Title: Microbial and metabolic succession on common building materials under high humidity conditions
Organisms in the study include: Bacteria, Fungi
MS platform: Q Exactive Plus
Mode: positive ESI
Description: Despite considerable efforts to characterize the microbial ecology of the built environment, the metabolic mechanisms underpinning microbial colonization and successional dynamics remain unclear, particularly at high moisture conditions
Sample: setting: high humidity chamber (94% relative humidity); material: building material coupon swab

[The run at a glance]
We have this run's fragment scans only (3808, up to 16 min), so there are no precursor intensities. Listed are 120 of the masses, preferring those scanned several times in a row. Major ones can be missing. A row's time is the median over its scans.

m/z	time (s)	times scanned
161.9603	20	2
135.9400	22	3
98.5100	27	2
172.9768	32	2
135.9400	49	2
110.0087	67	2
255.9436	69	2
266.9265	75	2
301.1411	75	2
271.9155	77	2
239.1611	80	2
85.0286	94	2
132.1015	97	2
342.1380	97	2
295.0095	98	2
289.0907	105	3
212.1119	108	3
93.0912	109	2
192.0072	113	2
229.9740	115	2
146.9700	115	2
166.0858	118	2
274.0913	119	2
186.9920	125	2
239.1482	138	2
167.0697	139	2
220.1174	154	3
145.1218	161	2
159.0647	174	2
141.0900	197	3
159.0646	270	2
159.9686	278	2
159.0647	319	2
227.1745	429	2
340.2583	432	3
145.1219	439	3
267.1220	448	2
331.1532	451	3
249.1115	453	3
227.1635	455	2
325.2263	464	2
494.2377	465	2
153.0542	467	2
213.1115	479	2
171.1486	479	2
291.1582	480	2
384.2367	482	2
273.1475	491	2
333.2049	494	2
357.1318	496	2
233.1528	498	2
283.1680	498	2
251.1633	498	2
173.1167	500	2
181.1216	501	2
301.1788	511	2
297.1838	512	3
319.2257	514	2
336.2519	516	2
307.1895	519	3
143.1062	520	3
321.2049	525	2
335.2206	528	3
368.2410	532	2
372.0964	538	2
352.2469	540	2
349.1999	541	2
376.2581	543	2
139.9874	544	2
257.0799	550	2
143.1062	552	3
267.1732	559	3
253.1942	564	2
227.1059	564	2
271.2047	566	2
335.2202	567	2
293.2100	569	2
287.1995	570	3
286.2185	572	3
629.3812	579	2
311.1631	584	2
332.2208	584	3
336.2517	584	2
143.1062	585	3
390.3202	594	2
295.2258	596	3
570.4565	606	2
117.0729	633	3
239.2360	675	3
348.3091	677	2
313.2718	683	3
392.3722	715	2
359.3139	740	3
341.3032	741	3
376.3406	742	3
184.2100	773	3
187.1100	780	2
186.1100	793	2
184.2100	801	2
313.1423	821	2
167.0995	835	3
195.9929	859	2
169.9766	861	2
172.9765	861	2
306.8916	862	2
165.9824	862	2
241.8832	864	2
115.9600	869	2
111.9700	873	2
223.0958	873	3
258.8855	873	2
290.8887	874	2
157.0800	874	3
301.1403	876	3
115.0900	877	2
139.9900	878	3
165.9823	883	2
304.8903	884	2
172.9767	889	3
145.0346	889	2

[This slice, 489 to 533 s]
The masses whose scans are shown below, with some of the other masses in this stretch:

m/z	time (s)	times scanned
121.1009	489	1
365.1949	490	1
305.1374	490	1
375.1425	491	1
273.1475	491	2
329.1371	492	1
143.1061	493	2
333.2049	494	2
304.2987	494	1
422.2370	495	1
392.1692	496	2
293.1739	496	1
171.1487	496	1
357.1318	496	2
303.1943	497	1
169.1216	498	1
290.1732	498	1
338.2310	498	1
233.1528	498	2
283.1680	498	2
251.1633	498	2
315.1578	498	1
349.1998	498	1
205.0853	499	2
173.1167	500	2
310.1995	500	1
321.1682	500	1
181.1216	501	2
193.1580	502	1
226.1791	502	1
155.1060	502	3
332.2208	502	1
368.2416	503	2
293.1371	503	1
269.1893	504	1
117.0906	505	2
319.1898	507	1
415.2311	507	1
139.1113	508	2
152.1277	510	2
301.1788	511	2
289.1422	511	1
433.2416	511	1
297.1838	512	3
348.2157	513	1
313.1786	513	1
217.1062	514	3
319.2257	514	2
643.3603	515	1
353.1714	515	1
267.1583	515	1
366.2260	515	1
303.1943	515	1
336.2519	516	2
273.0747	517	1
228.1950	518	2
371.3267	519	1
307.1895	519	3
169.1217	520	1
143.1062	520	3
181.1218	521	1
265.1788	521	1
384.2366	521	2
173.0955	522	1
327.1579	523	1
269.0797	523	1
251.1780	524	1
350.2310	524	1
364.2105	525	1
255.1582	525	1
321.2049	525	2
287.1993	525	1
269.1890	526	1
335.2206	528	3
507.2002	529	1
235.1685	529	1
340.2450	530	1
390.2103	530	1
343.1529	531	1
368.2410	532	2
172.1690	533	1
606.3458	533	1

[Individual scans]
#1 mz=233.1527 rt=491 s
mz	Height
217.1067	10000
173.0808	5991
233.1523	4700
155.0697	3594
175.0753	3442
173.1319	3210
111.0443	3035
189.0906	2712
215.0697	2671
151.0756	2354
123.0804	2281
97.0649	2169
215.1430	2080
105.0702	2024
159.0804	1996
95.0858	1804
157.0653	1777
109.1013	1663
Ion formula C15H21O2+; adduct and structure open. Estimated probability 0.98.
Assigned peaks: 95.0858 = C7H11+ | 97.0649 = C6H9O+ | 105.0702 = C8H9+ | 109.1013 = C8H13+ | 111.0443 = C6H7O2+ | 123.0804 = C8H11O+ | 151.0756 = C9H11O2+ (C6H10 lost) | 159.0804 = C11H11O+ (C4H10O lost) | 173.1319 = C13H17+ (C2H4O2 lost) | 175.0753 = C11H11O2+ (C4H10 lost) | 189.0906 = C12H13O2+ (C3H8 lost) | 215.1430 = C15H19O+ (H2O lost) | 233.1523 = C15H21O2+ (precursor)

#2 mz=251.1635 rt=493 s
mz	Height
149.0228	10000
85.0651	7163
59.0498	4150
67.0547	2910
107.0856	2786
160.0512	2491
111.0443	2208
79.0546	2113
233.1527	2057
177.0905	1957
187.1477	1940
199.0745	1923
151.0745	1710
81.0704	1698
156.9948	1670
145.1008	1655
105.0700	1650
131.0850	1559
Ion C15H23O3+, likely [M+H]+ of C15H22O3; structure open. Estimated probability 0.95.
Assigned peaks: 59.0498 = C3H7O+ | 67.0547 = C5H7+ | 79.0546 = C6H7+ | 81.0704 = C6H9+ | 85.0651 = C5H9O+ | 105.0700 = C8H9+ | 107.0856 = C8H11+ | 111.0443 = C6H7O2+ | 131.0850 = C10H11+ | 145.1008 = C11H13+ | 151.0745 = C9H11O2+ | 177.0905 = C11H13O2+ (C4H10O lost) | 187.1477 = C14H19+ (CH2O2 + H2O lost) | 233.1527 = C15H21O2+ (H2O lost)

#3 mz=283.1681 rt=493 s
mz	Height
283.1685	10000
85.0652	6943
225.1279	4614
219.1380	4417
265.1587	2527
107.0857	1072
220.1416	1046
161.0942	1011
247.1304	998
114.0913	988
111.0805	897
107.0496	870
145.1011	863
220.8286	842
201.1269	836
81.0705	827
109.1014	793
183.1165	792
Best ion formula, uncertain: C19H23O2+. Estimated probability 0.80.
Assigned peaks: 81.0705 = C6H9+ | 85.0652 = C5H9O+ | 107.0496 = C7H7O+ | 107.0857 = C8H11+ | 109.1014 = C8H13+ | 111.0805 = C7H11O+ | 145.1011 = C11H13+ | 183.1165 = C14H15+ | 201.1269 = C14H17O+ (C5H6O lost) | 219.1380 = C14H19O2+ (C5H4 lost) | 225.1279 = C16H17O+ (C3H6O lost) | 265.1587 = C19H21O+ (H2O lost) | 283.1685 = C19H23O2+ (precursor)

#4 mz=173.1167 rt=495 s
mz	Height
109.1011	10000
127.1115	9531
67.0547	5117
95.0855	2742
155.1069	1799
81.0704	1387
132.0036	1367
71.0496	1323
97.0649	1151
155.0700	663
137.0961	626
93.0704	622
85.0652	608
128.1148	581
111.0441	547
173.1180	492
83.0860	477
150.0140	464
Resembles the [M+H-H2O]+ spectrum of Sebacic acid (O=C(O)CCCCCCCCC(=O)O, m/z 185.1172); the precursor differs by -C. That gives C9H17O3+. The scaffold is a hypothesis.
Assigned peaks: 67.0547 = C5H7+ | 71.0496 = C4H7O+ | 81.0704 = C6H9+ (C3H8O3 lost) | 83.0860 = C6H11+ (C3H6O3 lost) | 85.0652 = C5H9O+ (C4H8O2 lost) | 93.0704 = C7H9+ | 95.0855 = C7H11+ (C2H6O3 lost) | 97.0649 = C6H9O+ (C3H8O2 lost) | 109.1011 = C8H13+ (CH2O2 + H2O lost) | 127.1115 = C8H15O+ (CH2O2 lost) | 137.0961 = C9H13O+ (2 H2O lost) | 155.1069 = C9H15O2+ (H2O lost) | 173.1180 = C9H17O3+ (precursor)

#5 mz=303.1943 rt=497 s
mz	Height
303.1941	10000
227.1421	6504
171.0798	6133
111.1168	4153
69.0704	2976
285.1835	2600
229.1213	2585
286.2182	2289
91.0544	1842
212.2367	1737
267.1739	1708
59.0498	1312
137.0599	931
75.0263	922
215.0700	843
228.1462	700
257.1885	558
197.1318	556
Ion formula C19H27O3+; adduct and structure open. Estimated probability 1.00.
Assigned peaks: 59.0498 = C3H7O+ | 69.0704 = C5H9+ | 91.0544 = C7H7+ | 111.1168 = C8H15+ | 137.0599 = C8H9O2+ | 171.0798 = C12H11O+ | 197.1318 = C15H17+ | 227.1421 = C16H19O+ (C3H8O2 lost) | 229.1213 = C15H17O2+ (C4H10O lost) | 257.1885 = C18H25O+ (CH2O2 lost) | 267.1739 = C19H23O+ (2 H2O lost) | 285.1835 = C19H25O2+ (H2O lost) | 303.1941 = C19H27O3+ (precursor)

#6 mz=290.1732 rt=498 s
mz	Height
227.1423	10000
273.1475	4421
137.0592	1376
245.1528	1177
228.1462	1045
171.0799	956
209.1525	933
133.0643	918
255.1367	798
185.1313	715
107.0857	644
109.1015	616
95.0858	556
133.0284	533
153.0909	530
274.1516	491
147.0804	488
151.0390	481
Ion C17H24NO3+, likely [M+NH4]+ of C17H20O3; structure open. Estimated probability 0.81.
Assigned peaks: 95.0858 = C7H11+ | 107.0857 = C8H11+ | 109.1015 = C8H13+ | 133.0284 = C8H5O2+ | 133.0643 = C9H9O+ | 137.0592 = C8H9O2+ | 147.0804 = C10H11O+ | 151.0390 = C8H7O3+ | 153.0909 = C9H13O2+ | 171.0799 = C12H11O+ | 185.1313 = C14H17+ | 209.1525 = C13H21O2+ (C4H3NO lost) | 227.1423 = C16H19O+ (CH5NO2 lost) | 245.1528 = C16H21O2+ (CH3NO lost) | 255.1367 = C17H19O2+ (H2O + NH3 lost) | 273.1475 = C17H21O3+ (NH3 lost)

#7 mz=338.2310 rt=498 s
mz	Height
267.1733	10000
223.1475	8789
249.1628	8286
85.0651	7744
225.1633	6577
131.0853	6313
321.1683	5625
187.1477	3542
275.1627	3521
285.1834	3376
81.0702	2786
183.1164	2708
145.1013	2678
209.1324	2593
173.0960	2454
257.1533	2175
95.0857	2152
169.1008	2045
Ion C19H32NO4+, likely [M+NH4]+ of C19H28O4; structure open. Estimated probability 0.92.
Candidates for C19H28O4 [M+NH4]+, with the chance of each: Monacolin J, CC1C=C2C=CC(C)C(CCC3CC(O)CC(=O)O3)C2C(O)C1 (0.08) | CC12CCC(O)CC1=CC(O)C1C2CCC2(C)C(=O)CC(O)C12 (0.07) | CC12CC(O)C3C(C(O)C=C4CC(O)CCC43C)C1CCC2=O (0.06) | something else (0.79)
Assigned peaks: 81.0702 = C6H9+ | 85.0651 = C5H9O+ | 95.0857 = C7H11+ | 131.0853 = C10H11+ | 145.1013 = C11H13+ | 169.1008 = C13H13+ | 173.0960 = C12H13O+ | 183.1164 = C14H15+ | 187.1477 = C14H19+ | 209.1324 = C16H17+ | 223.1475 = C17H19+ | 225.1633 = C17H21+ | 249.1628 = C19H21+ | 257.1533 = C17H21O2+ | 267.1733 = C19H23O+ | 275.1627 = C17H23O3+ | 285.1834 = C19H25O2+ (2 H2O + NH3 lost)

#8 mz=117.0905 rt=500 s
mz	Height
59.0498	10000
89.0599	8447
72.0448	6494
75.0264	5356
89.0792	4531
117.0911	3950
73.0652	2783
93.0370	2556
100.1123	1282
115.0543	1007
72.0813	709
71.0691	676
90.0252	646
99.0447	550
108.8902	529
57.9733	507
Ion formula C6H13O2+; adduct and structure open. Estimated probability 0.96.
Assigned peaks: 59.0498 = C3H7O+ (C3H6O lost) | 73.0652 = C4H9O+ (C2H4O lost) | 89.0599 = C4H9O2+ (C2H4 lost) | 117.0911 = C6H13O2+ (precursor)

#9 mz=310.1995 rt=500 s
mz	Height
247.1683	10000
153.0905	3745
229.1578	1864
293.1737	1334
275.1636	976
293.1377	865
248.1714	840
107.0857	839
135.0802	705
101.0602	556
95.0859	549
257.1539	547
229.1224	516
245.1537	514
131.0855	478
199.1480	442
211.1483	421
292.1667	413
Ion formula C17H28NO4+; adduct and structure open. Estimated probability 0.97.
Assigned peaks: 95.0859 = C7H11+ | 101.0602 = C5H9O2+ | 107.0857 = C8H11+ | 131.0855 = C10H11+ | 135.0802 = C9H11O+ | 153.0905 = C9H13O2+ | 199.1480 = C15H19+ | 211.1483 = C16H19+ | 229.1224 = C15H17O2+ | 229.1578 = C16H21O+ | 245.1537 = C16H21O2+ | 247.1683 = C16H23O2+ (CH5NO2 lost) | 257.1539 = C17H21O2+ (2 H2O + NH3 lost) | 275.1636 = C17H23O3+ (H2O + NH3 lost) | 293.1737 = C17H25O4+ (NH3 lost)

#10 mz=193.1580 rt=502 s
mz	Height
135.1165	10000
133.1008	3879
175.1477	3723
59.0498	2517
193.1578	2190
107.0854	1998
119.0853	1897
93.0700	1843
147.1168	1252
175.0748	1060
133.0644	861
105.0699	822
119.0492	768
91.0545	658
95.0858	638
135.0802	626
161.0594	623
Ion formula C13H21O+; adduct and structure open. Estimated probability 1.00.
Assigned peaks: 59.0498 = C3H7O+ | 91.0545 = C7H7+ | 93.0700 = C7H9+ | 95.0858 = C7H11+ (C6H10O lost) | 105.0699 = C8H9+ (C5H12O lost) | 107.0854 = C8H11+ (C5H10O lost) | 119.0853 = C9H11+ (C4H10O lost) | 133.1008 = C10H13+ (C3H8O lost) | 135.0802 = C9H11O+ (C4H10 lost) | 135.1165 = C10H15+ (C3H6O lost) | 147.1168 = C11H15+ (C2H6O lost) | 175.1477 = C13H19+ (H2O lost) | 193.1578 = C13H21O+ (precursor)

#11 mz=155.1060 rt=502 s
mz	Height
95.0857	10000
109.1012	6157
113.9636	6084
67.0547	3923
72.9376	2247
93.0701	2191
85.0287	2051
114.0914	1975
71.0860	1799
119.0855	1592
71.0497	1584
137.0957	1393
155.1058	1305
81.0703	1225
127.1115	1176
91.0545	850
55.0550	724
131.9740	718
Ion formula C9H15O2+; adduct and structure open. Estimated probability 1.00.
Candidates, with the chance of each: 5-pentyl-3H-furan-2-one, CCCCCC1=CCC(=O)O1 as [M+H]+ (0.10) | 4-oxononanoic acid, CCCCCC(=O)CCC(=O)O as [M+H-H2O]+ (0.06) | something else (0.84)
Assigned peaks: 55.0550 = C4H7+ | 67.0547 = C5H7+ (C4H8O2 lost) | 71.0497 = C4H7O+ (C5H8O lost) | 71.0860 = C5H11+ (C4H4O2 lost) | 81.0703 = C6H9+ (C3H6O2 lost) | 85.0287 = C4H5O2+ (C5H10 lost) | 91.0545 = C7H7+ | 93.0701 = C7H9+ (C2H6O2 lost) | 95.0857 = C7H11+ (C2H4O2 lost) | 109.1012 = C8H13+ (CH2O2 lost) | 119.0855 = C9H11+ (2 H2O lost) | 127.1115 = C8H15O+ (CO lost) | 137.0957 = C9H13O+ (H2O lost) | 155.1058 = C9H15O2+ (precursor)

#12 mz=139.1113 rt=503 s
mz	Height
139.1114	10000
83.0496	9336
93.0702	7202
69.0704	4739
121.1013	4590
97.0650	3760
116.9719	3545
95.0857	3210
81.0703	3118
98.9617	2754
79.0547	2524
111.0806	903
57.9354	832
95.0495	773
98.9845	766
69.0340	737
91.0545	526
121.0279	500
Ion formula C9H15O+; adduct and structure open. Estimated probability 1.00.
Assigned peaks: 69.0340 = C4H5O+ (C5H10 lost) | 69.0704 = C5H9+ (C4H6O lost) | 79.0547 = C6H7+ (C3H8O lost) | 81.0703 = C6H9+ (C3H6O lost) | 83.0496 = C5H7O+ (C4H8 lost) | 91.0545 = C7H7+ | 93.0702 = C7H9+ (C2H6O lost) | 95.0495 = C6H7O+ (C3H8 lost) | 95.0857 = C7H11+ (C2H4O lost) | 97.0650 = C6H9O+ (C3H6 lost) | 111.0806 = C7H11O+ (C2H4 lost) | 121.1013 = C9H13+ (H2O lost) | 139.1114 = C9H15O+ (precursor)

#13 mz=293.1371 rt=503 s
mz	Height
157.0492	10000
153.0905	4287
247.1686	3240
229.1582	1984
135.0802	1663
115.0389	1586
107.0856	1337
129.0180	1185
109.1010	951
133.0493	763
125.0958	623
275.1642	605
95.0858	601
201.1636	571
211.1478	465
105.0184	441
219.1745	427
Ion formula C16H21O5+; adduct and structure open. Estimated probability 0.94.
Assigned peaks: 95.0858 = C7H11+ | 105.0184 = C3H5O4+ | 107.0856 = C8H11+ | 109.1010 = C8H13+ | 115.0389 = C5H7O3+ | 125.0958 = C8H13O+ | 129.0180 = C5H5O4+ | 133.0493 = C5H9O4+ | 135.0802 = C9H11O+ | 153.0905 = C9H13O2+ | 157.0492 = C7H9O4+

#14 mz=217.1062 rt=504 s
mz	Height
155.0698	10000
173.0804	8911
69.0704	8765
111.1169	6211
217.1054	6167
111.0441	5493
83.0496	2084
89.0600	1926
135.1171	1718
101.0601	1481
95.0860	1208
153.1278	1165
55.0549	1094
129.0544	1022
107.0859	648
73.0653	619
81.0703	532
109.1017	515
Ion formula C10H17O5+; adduct and structure open. Estimated probability 0.93.
Assigned peaks: 55.0549 = C4H7+ | 69.0704 = C5H9+ | 73.0653 = C4H9O+ | 81.0703 = C6H9+ | 83.0496 = C5H7O+ | 89.0600 = C4H9O2+ | 95.0860 = C7H11+ | 101.0601 = C5H9O2+ | 107.0859 = C8H11+ | 109.1017 = C8H13+ | 111.0441 = C6H7O2+ | 111.1169 = C8H15+ | 129.0544 = C6H9O3+ (C4H8O2 lost) | 155.0698 = C8H11O3+ (C2H6O2 lost) | 173.0804 = C8H13O4+ (C2H4O lost) | 217.1054 = C10H17O5+ (precursor)

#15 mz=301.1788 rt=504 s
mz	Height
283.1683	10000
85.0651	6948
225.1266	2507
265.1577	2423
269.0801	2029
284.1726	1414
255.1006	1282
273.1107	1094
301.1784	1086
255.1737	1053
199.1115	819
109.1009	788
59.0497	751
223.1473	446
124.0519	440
Ion formula C19H25O3+; adduct and structure open. Estimated probability 1.00.
Assigned peaks: 59.0497 = C3H7O+ | 85.0651 = C5H9O+ | 109.1009 = C8H13+ | 199.1115 = C14H15O+ | 223.1473 = C17H19+ (C2H6O3 lost) | 225.1266 = C16H17O+ (C3H8O2 lost) | 255.1737 = C18H23O+ (CH2O2 lost) | 265.1577 = C19H21O+ (2 H2O lost) | 283.1683 = C19H23O2+ (H2O lost) | 301.1784 = C19H25O3+ (precursor)

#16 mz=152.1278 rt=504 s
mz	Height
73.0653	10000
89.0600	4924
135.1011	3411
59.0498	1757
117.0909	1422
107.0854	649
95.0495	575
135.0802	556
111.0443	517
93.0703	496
Ion C6H18NO3+, likely [M+NH4]+ of C6H14O3; structure open. Estimated probability 0.99.
Candidates for C6H14O3 [M+NH4]+, with the chance of each: 2-(2-Ethoxyethoxy)ethanol, CCOCCOCCO (0.50) | something else (0.50)
Assigned peaks: 59.0498 = C3H7O+ | 73.0653 = C4H9O+ | 89.0600 = C4H9O2+ | 117.0909 = C6H13O2+ (H2O + NH3 lost) | 135.1011 = C6H15O3+ (NH3 lost)

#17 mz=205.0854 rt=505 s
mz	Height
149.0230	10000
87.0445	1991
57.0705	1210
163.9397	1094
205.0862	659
Ion formula C12H13O3+; adduct and structure open. Estimated probability 1.00.
Assigned peaks: 57.0705 = C4H9+ | 87.0445 = C4H7O2+ | 149.0230 = C8H5O3+ (C4H8 lost) | 205.0862 = C12H13O3+ (precursor)

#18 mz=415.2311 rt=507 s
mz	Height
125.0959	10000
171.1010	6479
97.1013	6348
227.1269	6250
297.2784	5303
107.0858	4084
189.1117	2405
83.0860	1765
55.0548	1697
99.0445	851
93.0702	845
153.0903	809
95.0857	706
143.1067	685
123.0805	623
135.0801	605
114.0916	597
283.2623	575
Ion formula C21H35O8+; adduct and structure open. Estimated probability 0.96.
Assigned peaks: 55.0548 = C4H7+ | 83.0860 = C6H11+ | 93.0702 = C7H9+ | 95.0857 = C7H11+ | 97.1013 = C7H13+ | 99.0445 = C5H7O2+ | 107.0858 = C8H11+ | 123.0805 = C8H11O+ | 125.0959 = C8H13O+ | 135.0801 = C9H11O+ | 143.1067 = C8H15O2+ | 153.0903 = C9H13O2+ | 171.1010 = C9H15O3+ | 189.1117 = C9H17O4+ | 227.1269 = C12H19O4+ | 283.2623 = C18H35O2+

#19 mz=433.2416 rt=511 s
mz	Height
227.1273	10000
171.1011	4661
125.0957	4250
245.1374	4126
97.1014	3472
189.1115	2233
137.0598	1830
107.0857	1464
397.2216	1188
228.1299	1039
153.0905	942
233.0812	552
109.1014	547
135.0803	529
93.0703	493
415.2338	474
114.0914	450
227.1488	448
Best ion formula, uncertain: C21H37O9+.
Assigned peaks: 93.0703 = C7H9+ | 97.1014 = C7H13+ | 107.0857 = C8H11+ | 109.1014 = C8H13+ | 125.0957 = C8H13O+ | 135.0803 = C9H11O+ | 137.0598 = C8H9O2+ | 153.0905 = C9H13O2+ | 171.1011 = C9H15O3+ | 189.1115 = C9H17O4+ | 227.1273 = C12H19O4+ | 233.0812 = C13H13O4+ | 245.1374 = C12H21O5+ | 397.2216 = C21H33O7+ (2 H2O lost) | 415.2338 = C21H35O8+ (H2O lost)

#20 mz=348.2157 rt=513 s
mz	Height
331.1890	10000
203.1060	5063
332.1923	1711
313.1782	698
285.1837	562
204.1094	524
Ion C20H30NO4+, likely [M+NH4]+ of C20H26O4; structure open. Estimated probability 0.99.
Candidates for C20H26O4 [M+NH4]+, with the chance of each: 15-Hydroxy-7-oxodehydroabietic acid, CC(C)(O)c1ccc2c(c1)C(=O)CC1C(C)(C(=O)O)CCCC21C (0.17) | something else (0.83)
Assigned peaks: 203.1060 = C13H15O2+ | 285.1837 = C19H25O2+ (CH5NO2 lost) | 313.1782 = C20H25O3+ (H2O + NH3 lost) | 331.1890 = C20H27O4+ (NH3 lost)

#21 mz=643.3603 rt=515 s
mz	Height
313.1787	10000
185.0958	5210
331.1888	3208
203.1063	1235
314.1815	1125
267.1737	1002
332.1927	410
Ion formula C40H51O7+; adduct and structure open. This ion alone may not settle the call. Estimated probability 0.95.
Assigned peaks: 185.0958 = C13H13O+ | 203.1063 = C13H15O2+ | 267.1737 = C19H23O+ | 313.1787 = C20H25O3+ | 331.1888 = C20H27O4+

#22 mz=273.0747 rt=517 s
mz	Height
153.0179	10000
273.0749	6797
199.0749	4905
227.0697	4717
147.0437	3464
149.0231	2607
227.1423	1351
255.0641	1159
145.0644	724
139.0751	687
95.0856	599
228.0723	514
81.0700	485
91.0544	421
Level 3: C15H12O5 | [M+H]+ | Pinobanksin or isomer | O=C1c2c(O)cc(O)cc2OC(c2ccccc2)C1O Could also be O=C1C(O)c2c(O)cc(O)cc2OC1c1ccccc1.
Assigned peaks: 91.0544 = C7H7+ | 149.0231 = C8H5O3+ | 153.0179 = C7H5O4+ | 199.0749 = C13H11O2+ (C2H2O3 lost) | 227.0697 = C14H11O3+ (CH2O2 lost) | 255.0641 = C15H11O4+ (H2O lost) | 273.0749 = C15H13O5+ (precursor)

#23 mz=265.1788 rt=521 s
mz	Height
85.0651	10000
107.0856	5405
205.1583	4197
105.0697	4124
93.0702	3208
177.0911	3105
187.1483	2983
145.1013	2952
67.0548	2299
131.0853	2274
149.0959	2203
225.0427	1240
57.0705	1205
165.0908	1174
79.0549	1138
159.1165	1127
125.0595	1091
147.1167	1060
Ion formula C16H25O3+; adduct and structure open. Estimated probability 1.00.
Assigned peaks: 57.0705 = C4H9+ | 67.0548 = C5H7+ | 79.0549 = C6H7+ | 85.0651 = C5H9O+ | 93.0702 = C7H9+ | 105.0697 = C8H9+ | 107.0856 = C8H11+ | 125.0595 = C7H9O2+ | 131.0853 = C10H11+ | 145.1013 = C11H13+ | 147.1167 = C11H15+ | 149.0959 = C10H13O+ | 159.1165 = C12H15+ | 165.0908 = C10H13O2+ | 177.0911 = C11H13O2+ (C5H12O lost) | 187.1483 = C14H19+ (C2H6O3 lost) | 205.1583 = C14H21O+ (C2H4O2 lost)

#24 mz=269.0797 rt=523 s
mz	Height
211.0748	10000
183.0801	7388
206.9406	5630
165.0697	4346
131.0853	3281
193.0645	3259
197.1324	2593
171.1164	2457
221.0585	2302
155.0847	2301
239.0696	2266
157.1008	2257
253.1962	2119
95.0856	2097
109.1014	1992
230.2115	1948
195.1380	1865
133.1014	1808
Best ion formula, uncertain: C16H13O4+. A better scan would help confirm this.

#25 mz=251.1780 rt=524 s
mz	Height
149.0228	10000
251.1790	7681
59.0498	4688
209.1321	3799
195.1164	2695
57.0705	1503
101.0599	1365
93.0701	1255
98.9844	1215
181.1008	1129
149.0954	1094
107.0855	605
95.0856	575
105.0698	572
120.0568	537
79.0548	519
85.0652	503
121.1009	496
Best ion formula, uncertain: C19H23+. This ion alone may not settle the call. Much of the strong signal is not assigned to this ion.

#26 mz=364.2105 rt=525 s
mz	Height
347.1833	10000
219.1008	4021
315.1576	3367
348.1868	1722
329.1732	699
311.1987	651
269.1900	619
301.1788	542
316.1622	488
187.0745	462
Ion C20H30NO5+, likely [M+NH4]+ of C20H26O5; structure open. Estimated probability 0.99. Likely class: Prenol lipids.
Candidates for C20H26O5 [M+NH4]+, with the chance of each: COC(=O)C1(C)CCCC2(C)c3cc(OC)c(C(=O)O)cc3CCC12 (0.07) | COC(=O)c1cc(O)cc2c1CCC1C(C)(C(=O)OC)CCCC21C (0.06) | something else (0.87)
Assigned peaks: 187.0745 = C12H11O2+ | 219.1008 = C13H15O3+ | 269.1900 = C19H25O+ (CH5NO4 lost) | 301.1788 = C19H25O3+ (CH5NO2 lost) | 315.1576 = C19H23O4+ | 329.1732 = C20H25O4+ (H2O + NH3 lost) | 347.1833 = C20H27O5+ (NH3 lost)

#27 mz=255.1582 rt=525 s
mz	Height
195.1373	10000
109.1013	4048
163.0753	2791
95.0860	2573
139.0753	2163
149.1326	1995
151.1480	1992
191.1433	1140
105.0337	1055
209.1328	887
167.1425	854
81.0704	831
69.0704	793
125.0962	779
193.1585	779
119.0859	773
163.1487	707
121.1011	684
Ion formula C14H23O4+; adduct and structure open. Estimated probability 0.99.
Assigned peaks: 69.0704 = C5H9+ | 81.0704 = C6H9+ | 95.0860 = C7H11+ | 105.0337 = C7H5O+ | 109.1013 = C8H13+ | 119.0859 = C9H11+ | 121.1011 = C9H13+ | 125.0962 = C8H13O+ | 139.0753 = C8H11O2+ | 149.1326 = C11H17+ | 151.1480 = C11H19+ | 163.1487 = C12H19+ (C2H4O4 lost) | 167.1425 = C11H19O+ (C3H4O3 lost) | 191.1433 = C13H19O+ (CH2O2 + H2O lost) | 193.1585 = C13H21O+ (CH2O3 lost) | 195.1373 = C12H19O2+ (C2H4O2 lost)

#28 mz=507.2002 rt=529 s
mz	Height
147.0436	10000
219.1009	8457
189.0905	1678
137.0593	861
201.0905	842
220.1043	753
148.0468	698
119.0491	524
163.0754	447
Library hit: Lariciresinol p-coumarate; C29H30O8; [M+H]+; COc1cc(CC2COC(c3ccc(O)c(OC)c3)C2COC(=O)C=Cc2ccc(O)cc2)ccc1O.
Assigned peaks: 119.0491 = C8H7O+ | 137.0593 = C8H9O2+ | 147.0436 = C9H7O2+ coumaroyl acylium | 163.0754 = C10H11O2+ | 189.0905 = C12H13O2+ | 201.0905 = C13H13O2+ | 219.1009 = C13H15O3+

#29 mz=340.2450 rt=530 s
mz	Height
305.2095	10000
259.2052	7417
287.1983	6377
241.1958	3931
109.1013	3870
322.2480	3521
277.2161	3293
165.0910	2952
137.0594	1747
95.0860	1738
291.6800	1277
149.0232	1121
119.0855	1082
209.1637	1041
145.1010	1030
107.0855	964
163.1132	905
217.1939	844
Ion C19H34NO4+, likely [M+NH4]+ of C19H30O4; structure open. Estimated probability 0.90.
Assigned peaks: 95.0860 = C7H11+ | 107.0855 = C8H11+ | 109.1013 = C8H13+ | 119.0855 = C9H11+ | 137.0594 = C8H9O2+ | 145.1010 = C11H13+ | 149.0232 = C8H5O3+ | 165.0910 = C10H13O2+ | 217.1939 = C16H25+ | 241.1958 = C18H25+ | 259.2052 = C18H27O+ | 277.2161 = C18H29O2+ (CH5NO2 lost) | 305.2095 = C19H29O3+ (H2O + NH3 lost)

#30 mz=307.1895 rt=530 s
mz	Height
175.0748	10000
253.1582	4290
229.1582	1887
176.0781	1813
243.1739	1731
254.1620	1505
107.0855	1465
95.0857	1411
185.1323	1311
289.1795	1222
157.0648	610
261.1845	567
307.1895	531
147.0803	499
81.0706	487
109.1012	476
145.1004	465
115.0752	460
Ion formula C18H27O4+; adduct and structure open. Estimated probability 0.99.
Assigned peaks: 81.0706 = C6H9+ | 95.0857 = C7H11+ | 107.0855 = C8H11+ | 109.1012 = C8H13+ | 115.0752 = C6H11O2+ | 145.1004 = C11H13+ | 147.0803 = C10H11O+ | 157.0648 = C11H9O+ | 175.0748 = C11H11O2+ | 185.1323 = C14H17+ | 229.1582 = C16H21O+ (C2H6O3 lost) | 243.1739 = C17H23O+ (CH2O2 + H2O lost) | 253.1582 = C18H21O+ (3 H2O lost) | 261.1845 = C17H25O2+ (CH2O2 lost) | 289.1795 = C18H25O3+ (H2O lost) | 307.1895 = C18H27O4+ (precursor)

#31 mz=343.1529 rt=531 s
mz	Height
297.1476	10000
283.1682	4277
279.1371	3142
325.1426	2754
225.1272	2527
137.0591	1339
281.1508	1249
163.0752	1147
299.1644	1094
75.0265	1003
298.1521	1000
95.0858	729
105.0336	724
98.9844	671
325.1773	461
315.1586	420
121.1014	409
Ion formula C20H23O5+; adduct and structure open. Estimated probability 0.99.
Assigned peaks: 95.0858 = C7H11+ | 105.0336 = C7H5O+ | 121.1014 = C9H13+ | 137.0591 = C8H9O2+ | 163.0752 = C10H11O2+ | 225.1272 = C16H17O+ | 279.1371 = C19H19O2+ (CH2O2 + H2O lost) | 297.1476 = C19H21O3+ (CH2O2 lost) | 299.1644 = C19H23O3+ (CO2 lost) | 315.1586 = C19H23O4+ (CO lost) | 325.1426 = C20H21O4+ (H2O lost)

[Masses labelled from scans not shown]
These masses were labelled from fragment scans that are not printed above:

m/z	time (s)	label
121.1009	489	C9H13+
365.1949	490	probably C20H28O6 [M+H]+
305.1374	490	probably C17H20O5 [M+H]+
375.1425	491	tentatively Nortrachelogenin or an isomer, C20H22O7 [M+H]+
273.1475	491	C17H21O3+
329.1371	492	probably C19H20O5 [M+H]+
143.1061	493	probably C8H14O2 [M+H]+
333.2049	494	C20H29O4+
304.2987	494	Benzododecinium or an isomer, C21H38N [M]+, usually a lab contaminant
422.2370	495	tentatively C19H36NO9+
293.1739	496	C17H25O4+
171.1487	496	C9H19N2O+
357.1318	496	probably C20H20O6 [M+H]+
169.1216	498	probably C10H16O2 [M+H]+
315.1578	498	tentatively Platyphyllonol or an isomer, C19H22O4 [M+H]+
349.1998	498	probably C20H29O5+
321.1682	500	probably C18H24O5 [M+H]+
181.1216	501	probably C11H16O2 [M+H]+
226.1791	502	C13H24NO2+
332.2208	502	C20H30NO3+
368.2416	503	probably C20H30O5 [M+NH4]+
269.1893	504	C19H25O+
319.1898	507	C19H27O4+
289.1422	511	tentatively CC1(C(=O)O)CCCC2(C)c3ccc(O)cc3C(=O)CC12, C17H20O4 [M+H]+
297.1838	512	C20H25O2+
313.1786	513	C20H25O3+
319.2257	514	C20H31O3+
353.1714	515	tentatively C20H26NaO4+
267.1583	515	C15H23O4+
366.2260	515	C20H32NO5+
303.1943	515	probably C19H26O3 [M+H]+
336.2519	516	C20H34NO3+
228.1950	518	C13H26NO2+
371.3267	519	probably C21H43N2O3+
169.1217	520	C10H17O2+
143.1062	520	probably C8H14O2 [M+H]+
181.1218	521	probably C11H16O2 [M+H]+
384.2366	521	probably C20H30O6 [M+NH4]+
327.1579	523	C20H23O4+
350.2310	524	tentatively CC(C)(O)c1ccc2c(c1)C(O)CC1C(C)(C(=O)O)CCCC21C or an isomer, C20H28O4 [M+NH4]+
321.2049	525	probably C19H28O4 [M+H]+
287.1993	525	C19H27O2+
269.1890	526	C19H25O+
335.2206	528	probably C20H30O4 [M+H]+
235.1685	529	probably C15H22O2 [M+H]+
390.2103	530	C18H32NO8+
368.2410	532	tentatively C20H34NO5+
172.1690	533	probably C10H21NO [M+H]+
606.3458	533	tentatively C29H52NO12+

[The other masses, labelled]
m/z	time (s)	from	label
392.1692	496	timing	probably [M+NH4]+ of the molecule that gives 375.1425 (tentatively Nortrachelogenin or an isomer)
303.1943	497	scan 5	C19H27O3+
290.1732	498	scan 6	probably C17H20O3 [M+NH4]+
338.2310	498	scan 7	probably C19H28O4 [M+NH4]+
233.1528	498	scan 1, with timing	probably [M+H-H2O]+ of the molecule that gives 251.1633 (C15H22O3)
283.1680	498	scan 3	tentatively C19H23O2+
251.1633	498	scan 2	probably C15H22O3 [M+H]+
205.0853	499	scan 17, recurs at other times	C12H13O3+ (perhaps background, or a peak's tail)
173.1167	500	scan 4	C9H17O3+
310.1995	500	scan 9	C17H28NO4+
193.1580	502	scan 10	C13H21O+
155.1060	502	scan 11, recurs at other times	C9H15O2+ (perhaps background, or a peak's tail)
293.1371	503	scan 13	C16H21O5+
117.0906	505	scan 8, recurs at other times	C6H13O2+ (perhaps background, or a peak's tail)
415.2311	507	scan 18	C21H35O8+
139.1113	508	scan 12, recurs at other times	C9H15O+ (perhaps background, or a peak's tail)
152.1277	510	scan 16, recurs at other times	probably C6H14O3 [M+NH4]+ (perhaps background, or a peak's tail)
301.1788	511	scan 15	C19H25O3+
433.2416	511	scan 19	tentatively C21H37O9+
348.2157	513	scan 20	probably C20H26O4 [M+NH4]+
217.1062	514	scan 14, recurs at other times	C10H17O5+ (perhaps background, or a peak's tail)
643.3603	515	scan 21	probably C40H51O7+
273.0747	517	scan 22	tentatively Pinobanksin or an isomer, C15H12O5 [M+H]+
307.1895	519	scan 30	C18H27O4+
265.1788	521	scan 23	C16H25O3+
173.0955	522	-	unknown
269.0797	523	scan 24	tentatively C16H13O4+
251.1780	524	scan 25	tentatively C19H23+ (the spectrum may be mixed)
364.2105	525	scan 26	probably C20H26O5 [M+NH4]+
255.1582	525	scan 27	C14H23O4+
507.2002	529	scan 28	putatively Lariciresinol p-coumarate, C29H30O8 [M+H]+
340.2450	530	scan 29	probably C19H30O4 [M+NH4]+
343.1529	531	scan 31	C20H23O5+

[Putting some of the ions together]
- At 491 s, 2 masses probably come from one molecule, tentatively Nortrachelogenin or an isomer (C20H22O7): 375.1425 [M+H]+ and 392.1692 [M+NH4]+.
- At 498 s, 2 masses probably come from one molecule, C15H22O3: 251.1633 [M+H]+ and 233.1528 [M+H-H2O]+.